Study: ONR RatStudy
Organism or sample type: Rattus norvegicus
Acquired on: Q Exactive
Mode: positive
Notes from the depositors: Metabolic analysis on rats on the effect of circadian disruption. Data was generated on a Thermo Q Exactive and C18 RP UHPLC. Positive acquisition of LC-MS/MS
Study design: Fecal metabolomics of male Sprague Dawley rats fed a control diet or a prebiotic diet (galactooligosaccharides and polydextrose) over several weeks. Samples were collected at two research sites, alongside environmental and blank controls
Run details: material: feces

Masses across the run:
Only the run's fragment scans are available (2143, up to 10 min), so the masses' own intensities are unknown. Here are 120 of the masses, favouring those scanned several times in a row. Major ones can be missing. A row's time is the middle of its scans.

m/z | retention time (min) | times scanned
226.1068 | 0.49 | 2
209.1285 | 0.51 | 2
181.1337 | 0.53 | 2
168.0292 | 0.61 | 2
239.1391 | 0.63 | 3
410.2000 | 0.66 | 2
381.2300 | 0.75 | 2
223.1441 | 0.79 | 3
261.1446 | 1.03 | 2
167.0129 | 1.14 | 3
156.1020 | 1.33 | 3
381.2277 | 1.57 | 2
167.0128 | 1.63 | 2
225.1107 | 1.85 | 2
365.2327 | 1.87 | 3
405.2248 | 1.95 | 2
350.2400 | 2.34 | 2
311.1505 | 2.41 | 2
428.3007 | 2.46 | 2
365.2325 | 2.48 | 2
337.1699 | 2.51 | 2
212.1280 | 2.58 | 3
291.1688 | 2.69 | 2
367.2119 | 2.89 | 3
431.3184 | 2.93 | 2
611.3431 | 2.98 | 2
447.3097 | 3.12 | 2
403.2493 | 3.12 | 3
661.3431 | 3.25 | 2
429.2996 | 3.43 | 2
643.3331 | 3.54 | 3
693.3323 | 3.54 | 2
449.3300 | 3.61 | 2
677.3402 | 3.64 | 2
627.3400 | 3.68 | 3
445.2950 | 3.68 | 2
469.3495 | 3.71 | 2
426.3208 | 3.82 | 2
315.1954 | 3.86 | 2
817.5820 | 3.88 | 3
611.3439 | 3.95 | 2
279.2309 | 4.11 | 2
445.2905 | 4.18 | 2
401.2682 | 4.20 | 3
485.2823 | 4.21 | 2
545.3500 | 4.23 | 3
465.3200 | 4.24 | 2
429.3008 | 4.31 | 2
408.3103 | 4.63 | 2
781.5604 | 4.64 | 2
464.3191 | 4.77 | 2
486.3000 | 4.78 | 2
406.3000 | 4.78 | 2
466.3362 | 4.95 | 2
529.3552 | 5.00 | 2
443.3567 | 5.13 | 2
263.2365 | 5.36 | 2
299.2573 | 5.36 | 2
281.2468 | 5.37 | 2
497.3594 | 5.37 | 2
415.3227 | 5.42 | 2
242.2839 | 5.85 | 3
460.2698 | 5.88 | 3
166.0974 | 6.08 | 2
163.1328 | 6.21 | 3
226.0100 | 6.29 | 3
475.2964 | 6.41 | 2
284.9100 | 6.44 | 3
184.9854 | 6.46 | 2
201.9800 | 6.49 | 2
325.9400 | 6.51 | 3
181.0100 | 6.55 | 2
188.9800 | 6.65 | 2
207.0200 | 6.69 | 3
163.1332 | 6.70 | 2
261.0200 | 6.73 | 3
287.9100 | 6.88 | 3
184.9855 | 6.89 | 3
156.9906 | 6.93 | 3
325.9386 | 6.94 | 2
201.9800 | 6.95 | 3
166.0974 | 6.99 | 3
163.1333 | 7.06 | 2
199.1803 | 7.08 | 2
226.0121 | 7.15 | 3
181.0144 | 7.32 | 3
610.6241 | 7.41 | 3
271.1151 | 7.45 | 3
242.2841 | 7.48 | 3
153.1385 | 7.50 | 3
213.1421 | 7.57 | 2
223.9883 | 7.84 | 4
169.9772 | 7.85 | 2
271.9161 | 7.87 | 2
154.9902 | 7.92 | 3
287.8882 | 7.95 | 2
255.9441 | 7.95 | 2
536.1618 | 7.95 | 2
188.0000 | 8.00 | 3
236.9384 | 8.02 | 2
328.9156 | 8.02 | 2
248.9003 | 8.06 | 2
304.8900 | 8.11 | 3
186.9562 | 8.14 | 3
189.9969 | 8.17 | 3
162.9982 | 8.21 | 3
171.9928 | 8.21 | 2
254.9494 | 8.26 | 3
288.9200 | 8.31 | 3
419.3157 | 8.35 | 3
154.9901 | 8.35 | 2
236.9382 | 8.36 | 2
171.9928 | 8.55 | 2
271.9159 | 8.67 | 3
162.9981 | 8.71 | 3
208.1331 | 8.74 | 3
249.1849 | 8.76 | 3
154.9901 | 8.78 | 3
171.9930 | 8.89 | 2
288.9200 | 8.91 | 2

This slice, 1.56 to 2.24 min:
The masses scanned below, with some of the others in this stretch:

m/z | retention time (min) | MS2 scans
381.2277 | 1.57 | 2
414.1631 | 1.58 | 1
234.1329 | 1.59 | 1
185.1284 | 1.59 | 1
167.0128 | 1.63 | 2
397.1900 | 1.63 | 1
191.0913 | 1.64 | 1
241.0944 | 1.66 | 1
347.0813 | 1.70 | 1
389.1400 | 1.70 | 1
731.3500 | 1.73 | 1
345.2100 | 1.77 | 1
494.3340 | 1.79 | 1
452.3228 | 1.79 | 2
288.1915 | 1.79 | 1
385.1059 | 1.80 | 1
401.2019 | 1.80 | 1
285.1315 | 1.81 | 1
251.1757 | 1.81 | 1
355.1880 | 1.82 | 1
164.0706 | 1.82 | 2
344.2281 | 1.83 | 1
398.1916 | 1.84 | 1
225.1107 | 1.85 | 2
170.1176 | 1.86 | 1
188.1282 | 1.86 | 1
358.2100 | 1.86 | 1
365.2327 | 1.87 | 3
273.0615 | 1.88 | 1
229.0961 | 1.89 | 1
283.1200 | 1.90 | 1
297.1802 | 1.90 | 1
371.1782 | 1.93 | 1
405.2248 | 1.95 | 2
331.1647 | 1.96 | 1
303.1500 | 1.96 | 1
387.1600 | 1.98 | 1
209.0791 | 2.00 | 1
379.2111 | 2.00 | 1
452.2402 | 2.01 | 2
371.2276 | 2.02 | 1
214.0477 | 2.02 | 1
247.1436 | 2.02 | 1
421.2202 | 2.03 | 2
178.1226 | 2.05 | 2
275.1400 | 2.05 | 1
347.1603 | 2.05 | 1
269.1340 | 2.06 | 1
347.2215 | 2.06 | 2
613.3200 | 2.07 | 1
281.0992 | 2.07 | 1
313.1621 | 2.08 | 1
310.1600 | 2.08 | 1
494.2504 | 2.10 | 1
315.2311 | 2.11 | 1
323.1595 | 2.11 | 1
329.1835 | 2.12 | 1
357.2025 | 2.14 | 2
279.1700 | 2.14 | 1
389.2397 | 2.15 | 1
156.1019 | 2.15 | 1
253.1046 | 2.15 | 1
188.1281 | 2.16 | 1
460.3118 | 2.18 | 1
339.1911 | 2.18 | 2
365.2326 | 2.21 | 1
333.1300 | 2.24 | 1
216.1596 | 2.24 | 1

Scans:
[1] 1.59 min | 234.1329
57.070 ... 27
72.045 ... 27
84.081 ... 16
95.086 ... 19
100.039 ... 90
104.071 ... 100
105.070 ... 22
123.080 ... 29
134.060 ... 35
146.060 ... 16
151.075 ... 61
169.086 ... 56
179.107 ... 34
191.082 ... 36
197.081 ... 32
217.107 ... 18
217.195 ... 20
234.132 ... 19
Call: C10H20NO5+; most likely C10H19NO5 as [M+H]+. No structure assigned. Confidence 0.76.
Annotated peaks: 57.070 C4H9+ | 72.045 C3H6NO+ | 84.081 C5H10N+ | 95.086 C7H11+ | 100.039 C4H6NO2+ | 104.071 C4H10NO2+ | 105.070 C8H9+ | 123.080 C8H11O+ | 134.060 C8H8NO+ | 146.060 C9H8NO+ | 151.075 C9H11O2+ | 169.086 C9H13O3+ | 217.107 C10H17O5+ (NH3 lost) | 234.132 C10H20NO5+ precursor

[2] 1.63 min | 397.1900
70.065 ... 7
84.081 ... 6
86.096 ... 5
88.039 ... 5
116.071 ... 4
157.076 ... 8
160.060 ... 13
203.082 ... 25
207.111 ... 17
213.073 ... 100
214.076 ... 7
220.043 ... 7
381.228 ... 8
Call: Low-mass fragments fit 88.039 C3H6NO2+, 86.096 C5H12N+, 84.081 C5H10N+, 70.065 C4H8N+. No formula scored well. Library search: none.

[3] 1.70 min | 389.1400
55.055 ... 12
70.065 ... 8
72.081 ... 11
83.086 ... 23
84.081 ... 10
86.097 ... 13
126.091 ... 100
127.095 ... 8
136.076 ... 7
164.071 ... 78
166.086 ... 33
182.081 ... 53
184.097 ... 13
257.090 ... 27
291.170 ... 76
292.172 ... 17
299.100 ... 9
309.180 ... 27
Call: Low-mass fragments fit 86.097 C5H12N+, 84.081 C5H10N+, 83.086 C6H11+, 72.081 C4H10N+, 70.065 C4H8N+, 55.055 C4H7+. No formula scored well. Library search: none.

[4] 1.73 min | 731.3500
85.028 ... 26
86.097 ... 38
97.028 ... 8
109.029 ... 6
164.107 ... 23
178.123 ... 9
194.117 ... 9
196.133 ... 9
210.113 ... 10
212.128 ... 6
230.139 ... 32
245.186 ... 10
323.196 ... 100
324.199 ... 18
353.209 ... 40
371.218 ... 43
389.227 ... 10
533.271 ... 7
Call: Low-mass fragments fit 86.097 C5H12N+, 85.028 C4H5O2+. No formula scored well. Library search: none.

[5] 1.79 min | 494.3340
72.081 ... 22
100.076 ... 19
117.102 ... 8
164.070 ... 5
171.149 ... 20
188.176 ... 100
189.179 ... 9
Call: Low-mass fragments fit 117.102 C5H13N2O+, 72.081 C4H10N+. No formula scored well. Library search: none.

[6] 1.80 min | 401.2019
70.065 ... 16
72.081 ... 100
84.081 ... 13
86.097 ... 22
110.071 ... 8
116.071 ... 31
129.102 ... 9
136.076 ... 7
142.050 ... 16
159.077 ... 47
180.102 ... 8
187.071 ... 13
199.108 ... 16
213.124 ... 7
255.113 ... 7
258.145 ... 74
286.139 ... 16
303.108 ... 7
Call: Low-mass fragments fit 142.050 C6H8NO3+, 116.071 C5H10NO2+, 86.097 C5H12N+, 84.081 C5H10N+, 72.081 C4H10N+, 70.065 C4H8N+. No formula scored well. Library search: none.

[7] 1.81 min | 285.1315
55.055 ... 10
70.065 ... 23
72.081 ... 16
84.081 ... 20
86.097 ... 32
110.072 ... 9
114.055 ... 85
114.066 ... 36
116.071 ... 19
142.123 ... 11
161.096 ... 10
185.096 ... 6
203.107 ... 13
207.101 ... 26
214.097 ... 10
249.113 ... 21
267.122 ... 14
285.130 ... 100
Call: Precursor loses H2O to 267.122. Low-mass fragments fit 116.071 C5H10NO2+, 114.055 C5H8NO2+, 86.097 C5H12N+, 84.081 C5H10N+, 72.081 C4H10N+, 70.065 C4H8N+, 55.055 C4H7+. No formula scored well. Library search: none.

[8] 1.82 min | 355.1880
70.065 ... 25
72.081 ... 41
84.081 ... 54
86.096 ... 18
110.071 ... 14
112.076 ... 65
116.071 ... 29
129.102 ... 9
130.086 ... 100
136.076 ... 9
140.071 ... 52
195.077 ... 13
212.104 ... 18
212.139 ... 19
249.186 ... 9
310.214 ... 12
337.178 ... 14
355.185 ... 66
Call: Precursor loses H2O to 337.178. Low-mass fragments fit 136.076 C8H10NO+, 116.071 C5H10NO2+, 86.096 C5H12N+, 84.081 C5H10N+, 72.081 C4H10N+, 70.065 C4H8N+. Formula candidates: C17H27N2O6+ 0.16. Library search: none.

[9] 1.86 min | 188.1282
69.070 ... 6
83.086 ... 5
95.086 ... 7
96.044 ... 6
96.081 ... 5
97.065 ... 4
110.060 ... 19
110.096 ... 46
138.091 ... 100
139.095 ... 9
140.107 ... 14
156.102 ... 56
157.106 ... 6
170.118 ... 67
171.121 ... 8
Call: C9H18NO3+; most likely C9H17NO3 as [M+H]+. No structure assigned. Confidence 0.99.
Annotated peaks: 69.070 C5H9+ | 83.086 C6H11+ | 95.086 C7H11+ (C2H7NO3 lost) | 96.044 C5H6NO+ | 96.081 C6H10N+ (C3H8O3 lost) | 97.065 C6H9O+ (C3H9NO2 lost) | 110.060 C6H8NO+ | 110.096 C7H12N+ (C2H6O3 lost) | 138.091 C8H12NO+ | 140.107 C8H14NO+ (CH4O2 lost) | 156.102 C8H14NO2+ (CH4O lost) | 170.118 C9H16NO2+ (H2O lost)

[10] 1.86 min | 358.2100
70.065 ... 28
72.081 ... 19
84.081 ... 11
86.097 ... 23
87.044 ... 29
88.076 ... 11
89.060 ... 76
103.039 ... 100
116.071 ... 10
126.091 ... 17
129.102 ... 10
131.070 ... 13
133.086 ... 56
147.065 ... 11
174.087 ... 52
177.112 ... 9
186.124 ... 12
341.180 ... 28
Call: Low-mass fragments fit 116.071 C5H10NO2+, 103.039 C4H7O3+, 89.060 C4H9O2+, 88.076 C4H10NO+, 87.044 C4H7O2+, 86.097 C5H12N+, 84.081 C5H10N+, 72.081 C4H10N+, 70.065 C4H8N+. No formula scored well. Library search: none.

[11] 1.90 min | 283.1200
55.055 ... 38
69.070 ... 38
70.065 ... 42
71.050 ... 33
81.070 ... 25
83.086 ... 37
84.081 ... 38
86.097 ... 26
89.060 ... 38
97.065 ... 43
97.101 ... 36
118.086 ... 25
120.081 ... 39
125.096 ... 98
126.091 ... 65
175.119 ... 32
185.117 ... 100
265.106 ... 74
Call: Low-mass fragments fit 120.081 C8H10N+, 118.086 C5H12NO2+, 97.101 C7H13+, 89.060 C4H9O2+, 86.097 C5H12N+, 84.081 C5H10N+, 83.086 C6H11+, 81.070 C6H9+, 71.050 C4H7O+, 70.065 C4H8N+, 69.070 C5H9+, 55.055 C4H7+. No formula scored well. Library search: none.

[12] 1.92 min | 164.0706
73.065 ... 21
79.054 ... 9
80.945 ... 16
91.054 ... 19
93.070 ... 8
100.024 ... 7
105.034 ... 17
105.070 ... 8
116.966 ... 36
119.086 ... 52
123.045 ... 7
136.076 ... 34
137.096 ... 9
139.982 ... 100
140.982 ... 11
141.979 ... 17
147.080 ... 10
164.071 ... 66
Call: Tentative composition C9H10NO2+. A better scan would help confirm this. Some main peaks are unassigned, so the spectrum may be mixed.

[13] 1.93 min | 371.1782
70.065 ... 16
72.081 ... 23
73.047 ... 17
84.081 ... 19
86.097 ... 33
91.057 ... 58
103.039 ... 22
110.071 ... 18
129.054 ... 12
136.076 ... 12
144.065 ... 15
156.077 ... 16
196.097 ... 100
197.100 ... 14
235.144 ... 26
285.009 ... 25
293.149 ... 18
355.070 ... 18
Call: Low-mass fragments fit 144.065 C6H10NO3+, 103.039 C4H7O3+, 86.097 C5H12N+, 84.081 C5H10N+, 72.081 C4H10N+, 70.065 C4H8N+. No formula scored well. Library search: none.

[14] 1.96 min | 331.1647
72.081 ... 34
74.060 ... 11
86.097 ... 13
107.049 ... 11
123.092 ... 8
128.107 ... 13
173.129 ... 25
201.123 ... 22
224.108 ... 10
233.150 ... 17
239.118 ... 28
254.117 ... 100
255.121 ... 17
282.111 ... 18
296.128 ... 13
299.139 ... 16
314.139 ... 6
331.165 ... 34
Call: Tentative composition C18H23N2O4+. A better scan would help confirm this. Confidence 0.78.
Annotated peaks: 72.081 C4H10N+ | 74.060 C3H8NO+ | 86.097 C5H12N+ | 107.049 C7H7O+ | 123.092 C7H11N2+ | 128.107 C7H14NO+ | 173.129 C8H17N2O2+ | 201.123 C9H17N2O3+ | 224.108 C15H14NO+ | 239.118 C15H15N2O+ (C3H8O3 lost) | 254.117 C16H16NO2+ (C2H7NO2 lost) | 282.111 C17H16NO3+ | 296.128 C18H18NO3+ (H2O + NH3 lost) | 299.139 C17H19N2O3+ (CH4O lost) | 314.139 C18H20NO4+ (NH3 lost) | 331.165 C18H23N2O4+ precursor

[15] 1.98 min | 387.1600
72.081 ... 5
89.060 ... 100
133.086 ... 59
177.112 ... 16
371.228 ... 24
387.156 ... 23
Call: Low-mass fragments fit 89.060 C4H9O2+. Formula candidates: C13H27N2O11+ 0.15. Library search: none.

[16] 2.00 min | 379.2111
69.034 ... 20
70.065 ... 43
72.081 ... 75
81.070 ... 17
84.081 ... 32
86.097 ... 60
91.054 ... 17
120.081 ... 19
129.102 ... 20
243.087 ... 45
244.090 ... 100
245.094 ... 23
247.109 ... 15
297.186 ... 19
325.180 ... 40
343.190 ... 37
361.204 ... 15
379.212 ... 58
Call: Precursor loses 2 H2O to 343.190, 3 H2O to 325.180. Low-mass fragments fit 120.081 C8H10N+, 91.054 C7H7+, 86.097 C5H12N+, 84.081 C5H10N+, 81.070 C6H9+, 72.081 C4H10N+, 70.065 C4H8N+, 69.034 C4H5O+. No formula scored well. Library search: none.

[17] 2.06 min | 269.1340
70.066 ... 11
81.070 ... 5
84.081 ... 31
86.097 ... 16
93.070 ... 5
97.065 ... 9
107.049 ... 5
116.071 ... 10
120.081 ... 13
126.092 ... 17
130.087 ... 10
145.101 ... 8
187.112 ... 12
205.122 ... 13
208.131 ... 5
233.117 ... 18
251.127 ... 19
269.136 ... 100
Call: Low-mass fragments fit 145.101 C11H13+, 130.087 C6H12NO2+, 116.071 C5H10NO2+, 93.070 C7H9+, 86.097 C5H12N+, 81.070 C6H9+, 70.066 C4H8N+. No formula scored well. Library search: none.

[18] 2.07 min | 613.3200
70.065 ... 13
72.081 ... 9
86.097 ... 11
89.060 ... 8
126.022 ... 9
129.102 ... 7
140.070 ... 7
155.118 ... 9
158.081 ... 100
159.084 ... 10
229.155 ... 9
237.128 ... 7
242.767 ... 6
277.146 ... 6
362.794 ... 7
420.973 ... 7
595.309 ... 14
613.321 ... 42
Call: Precursor loses H2O to 595.309. Low-mass fragments fit 155.118 C8H15N2O+, 89.060 C4H9O2+, 86.097 C5H12N+, 72.081 C4H10N+, 70.065 C4H8N+. No formula scored well. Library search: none.

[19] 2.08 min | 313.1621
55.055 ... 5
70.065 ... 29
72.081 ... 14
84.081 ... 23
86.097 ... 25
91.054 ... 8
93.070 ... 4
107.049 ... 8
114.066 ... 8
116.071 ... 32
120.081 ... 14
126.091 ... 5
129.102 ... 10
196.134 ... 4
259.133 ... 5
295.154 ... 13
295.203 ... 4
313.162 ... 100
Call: Low-mass fragments fit 120.081 C8H10N+, 116.071 C5H10NO2+, 93.070 C7H9+, 91.054 C7H7+, 86.097 C5H12N+, 84.081 C5H10N+, 72.081 C4H10N+, 70.065 C4H8N+, 55.055 C4H7+. No formula scored well. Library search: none.

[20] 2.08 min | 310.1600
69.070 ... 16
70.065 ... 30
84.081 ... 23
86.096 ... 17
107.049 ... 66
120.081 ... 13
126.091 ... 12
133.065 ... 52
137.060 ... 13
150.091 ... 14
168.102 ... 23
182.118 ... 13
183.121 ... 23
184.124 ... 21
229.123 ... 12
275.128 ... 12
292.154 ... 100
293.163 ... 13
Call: Low-mass fragments fit 120.081 C8H10N+, 86.096 C5H12N+, 84.081 C5H10N+, 70.065 C4H8N+, 69.070 C5H9+. No formula scored well. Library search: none.

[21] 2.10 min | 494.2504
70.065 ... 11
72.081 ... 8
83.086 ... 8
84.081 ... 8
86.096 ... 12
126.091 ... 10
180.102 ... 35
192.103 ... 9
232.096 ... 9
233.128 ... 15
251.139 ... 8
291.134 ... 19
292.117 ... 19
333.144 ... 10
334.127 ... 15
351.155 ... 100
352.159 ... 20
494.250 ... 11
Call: Tentative composition C24H36N3O8+. Confidence 0.59.
Annotated peaks: 70.065 C4H8N+ | 72.081 C4H10N+ | 83.086 C6H11+ | 84.081 C5H10N+ | 86.096 C5H12N+ | 126.091 C7H12NO+ | 180.102 C10H14NO2+ | 192.103 C11H14NO2+ | 232.096 C13H14NO3+ | 233.128 C13H17N2O2+ | 251.139 C13H19N2O3+ | 291.134 C15H19N2O4+ | 292.117 C15H18NO5+ | 333.144 C17H21N2O5+ | 334.127 C17H20NO6+ | 351.155 C17H23N2O6+ | 494.250 C24H36N3O8+ precursor

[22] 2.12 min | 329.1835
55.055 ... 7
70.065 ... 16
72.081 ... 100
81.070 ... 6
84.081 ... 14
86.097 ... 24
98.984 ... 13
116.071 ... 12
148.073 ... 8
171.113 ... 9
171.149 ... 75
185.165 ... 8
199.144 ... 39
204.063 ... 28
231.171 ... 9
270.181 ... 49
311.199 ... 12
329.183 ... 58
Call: Tentative composition C17H26N2NaO3+. This ion alone may not settle the call. Confidence 0.69.
Annotated peaks: 55.055 C4H7+ | 70.065 C4H8N+ | 72.081 C4H10N+ | 81.070 C6H9+ | 84.081 C5H10N+ | 86.097 C5H12N+ | 116.071 C5H10NO2+ | 148.073 C7H11NNaO+ | 171.113 C8H15N2O2+ | 171.149 C9H19N2O+ | 185.165 C10H21N2O+ | 199.144 C10H19N2O2+ | 204.063 C9H11NNaO3+ | 270.181 C16H25NNaO+ (CHNO2 lost) | 329.183 C17H26N2NaO3+ precursor

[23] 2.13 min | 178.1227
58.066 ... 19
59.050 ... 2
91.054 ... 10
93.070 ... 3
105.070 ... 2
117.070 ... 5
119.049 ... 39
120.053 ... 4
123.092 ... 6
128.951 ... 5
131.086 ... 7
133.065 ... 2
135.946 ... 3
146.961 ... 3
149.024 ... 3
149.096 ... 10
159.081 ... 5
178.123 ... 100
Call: The ion is C11H16NO+. Confidence 1.00.
Chance of each structure for C11H16NO [M]+: (2-formylphenyl)methyl-trimethylazanium, C[N+](C)(C)Cc1ccccc1C=O 16% | trimethyl(phenacyl)azanium, C[N+](C)(C)CC(=O)c1ccccc1 9% | (3-formylphenyl)methyl-trimethylazanium, C[N+](C)(C)Cc1cccc(C=O)c1 6% | not listed 69%
Annotated peaks: 58.066 C3H8N+ | 59.050 C3H7O+ | 91.054 C7H7+ (C4H9NO lost) | 93.070 C7H9+ (C4H7NO lost) | 105.070 C8H9+ (C3H7NO lost) | 117.070 C9H9+ (C2H7NO lost) | 119.049 C8H7O+ (C3H9N lost) | 131.086 C10H11+ (CH5NO lost) | 133.065 C9H9O+ (C2H7N lost) | 149.096 C10H13O+ (CH3N lost) | 178.123 C11H16NO+ precursor

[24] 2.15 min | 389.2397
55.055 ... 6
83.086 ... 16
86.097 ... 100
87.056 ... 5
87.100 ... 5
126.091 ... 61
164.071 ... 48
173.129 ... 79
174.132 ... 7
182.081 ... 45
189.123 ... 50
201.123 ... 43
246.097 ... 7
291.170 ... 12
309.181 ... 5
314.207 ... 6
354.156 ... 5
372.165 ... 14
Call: C17H33N4O6+; most likely C17H32N4O6 as [M+H]+. No structure assigned. Confidence 0.89.
Chance of each structure for C17H32N4O6 [M+H]+: CC(C)CC(NC(=O)C(N)CO)C(=O)NC(CC(C)C)C(=O)NCC(=O)O (in silico) 12% | CCC(C)C(NC(=O)C(N)CO)C(=O)NC(CC(C)C)C(=O)NCC(=O)O (in silico) 3% | not listed 85%
Annotated peaks: 55.055 C4H7+ | 83.086 C6H11+ | 86.097 C5H12N+ | 87.056 C3H7N2O+ | 126.091 C7H12NO+ | 164.071 C9H10NO2+ | 173.129 C8H17N2O2+ | 182.081 C9H12NO3+ | 189.123 C8H17N2O3+ | 201.123 C9H17N2O3+ | 246.097 C10H16NO6+ | 291.170 C16H23N2O3+ | 309.181 C16H25N2O4+ | 314.207 C15H28N3O4+ (C2H5NO2 lost)

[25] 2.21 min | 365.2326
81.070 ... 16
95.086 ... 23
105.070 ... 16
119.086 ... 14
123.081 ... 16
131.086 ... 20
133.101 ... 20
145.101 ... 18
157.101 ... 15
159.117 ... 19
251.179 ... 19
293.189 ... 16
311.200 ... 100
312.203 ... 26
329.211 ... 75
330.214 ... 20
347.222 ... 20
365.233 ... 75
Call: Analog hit: 3alpha,6beta,7beta,12alpha-Tetrahydroxy-5beta-cholan-24-oic Acid | CC(CCC(=O)O)C1CCC2C3C(O)C(O)C4CC(O)CCC4(C)C3CC(O)C12C | [M+H-H2O]+ | delta -42.0470 | -C3H6. That gives C21H33O5+. The link is tentative.
Annotated peaks: 95.086 C7H11+ | 105.070 C8H9+ | 119.086 C9H11+ | 131.086 C10H11+ | 133.101 C10H13+ | 145.101 C11H13+ | 157.101 C12H13+ | 159.117 C12H15+ | 293.189 C21H25O+ | 311.200 C21H27O2+ (3 H2O lost) | 329.211 C21H29O3+ (2 H2O lost) | 365.233 C21H33O5+ precursor

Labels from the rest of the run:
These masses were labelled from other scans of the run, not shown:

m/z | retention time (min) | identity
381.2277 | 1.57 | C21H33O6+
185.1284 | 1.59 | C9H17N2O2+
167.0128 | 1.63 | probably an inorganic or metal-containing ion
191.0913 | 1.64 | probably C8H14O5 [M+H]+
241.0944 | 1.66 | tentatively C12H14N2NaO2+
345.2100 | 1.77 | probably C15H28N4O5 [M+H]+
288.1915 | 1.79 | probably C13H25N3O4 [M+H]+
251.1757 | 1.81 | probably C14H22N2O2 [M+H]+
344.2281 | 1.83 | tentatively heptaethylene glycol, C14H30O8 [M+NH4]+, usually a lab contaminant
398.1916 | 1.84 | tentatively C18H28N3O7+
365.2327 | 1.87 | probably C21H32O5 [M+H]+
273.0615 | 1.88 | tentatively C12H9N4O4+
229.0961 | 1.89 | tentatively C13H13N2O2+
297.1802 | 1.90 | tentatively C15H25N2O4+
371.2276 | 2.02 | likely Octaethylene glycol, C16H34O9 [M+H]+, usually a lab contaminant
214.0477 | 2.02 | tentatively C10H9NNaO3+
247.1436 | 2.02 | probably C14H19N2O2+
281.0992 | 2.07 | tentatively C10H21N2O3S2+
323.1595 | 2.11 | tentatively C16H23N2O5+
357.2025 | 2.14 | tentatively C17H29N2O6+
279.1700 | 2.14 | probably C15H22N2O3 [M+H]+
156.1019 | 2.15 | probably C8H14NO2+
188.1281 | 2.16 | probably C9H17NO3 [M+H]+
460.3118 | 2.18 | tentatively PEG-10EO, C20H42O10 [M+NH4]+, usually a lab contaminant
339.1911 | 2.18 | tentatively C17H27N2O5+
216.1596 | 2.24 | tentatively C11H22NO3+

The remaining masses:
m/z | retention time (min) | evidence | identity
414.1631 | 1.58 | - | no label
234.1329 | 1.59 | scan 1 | probably C10H19NO5 [M+H]+
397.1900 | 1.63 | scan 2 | no label
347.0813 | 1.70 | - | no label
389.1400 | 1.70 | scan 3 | no label
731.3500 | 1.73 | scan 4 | no label
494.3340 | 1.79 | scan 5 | no label
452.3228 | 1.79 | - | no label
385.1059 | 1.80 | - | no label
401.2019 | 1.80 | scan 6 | no label
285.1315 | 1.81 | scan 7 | no label
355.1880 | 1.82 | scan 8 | no label
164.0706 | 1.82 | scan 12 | tentatively C9H10NO2+ (the spectrum may be mixed)
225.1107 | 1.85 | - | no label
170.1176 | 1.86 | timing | probably [M+H-H2O]+ of the molecule that gives 188.1282 (C9H17NO3)
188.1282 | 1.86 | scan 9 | probably C9H17NO3 [M+H]+
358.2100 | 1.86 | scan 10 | no label
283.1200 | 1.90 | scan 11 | no label
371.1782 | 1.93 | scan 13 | no label
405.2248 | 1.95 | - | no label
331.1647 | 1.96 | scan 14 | tentatively C18H23N2O4+
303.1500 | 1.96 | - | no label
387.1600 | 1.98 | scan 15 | no label
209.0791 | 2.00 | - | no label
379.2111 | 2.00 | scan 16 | no label
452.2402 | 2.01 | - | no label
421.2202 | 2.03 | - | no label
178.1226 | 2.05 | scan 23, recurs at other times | C11H16NO+ (perhaps background, or a peak's tail)
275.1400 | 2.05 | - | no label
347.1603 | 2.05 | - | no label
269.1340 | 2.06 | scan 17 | no label
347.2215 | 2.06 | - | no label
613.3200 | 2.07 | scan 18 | no label
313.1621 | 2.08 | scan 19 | no label
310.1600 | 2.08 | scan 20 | no label
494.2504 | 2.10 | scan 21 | tentatively C24H36N3O8+
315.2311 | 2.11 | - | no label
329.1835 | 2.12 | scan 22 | tentatively C17H26N2NaO3+
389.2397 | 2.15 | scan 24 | probably C17H32N4O6 [M+H]+
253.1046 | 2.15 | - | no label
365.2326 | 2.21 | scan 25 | C21H33O5+
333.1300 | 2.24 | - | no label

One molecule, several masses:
- At 1.86 min, 2 masses probably come from one molecule, C9H17NO3: 188.1282 [M+H]+ and 170.1176 [M+H-H2O]+.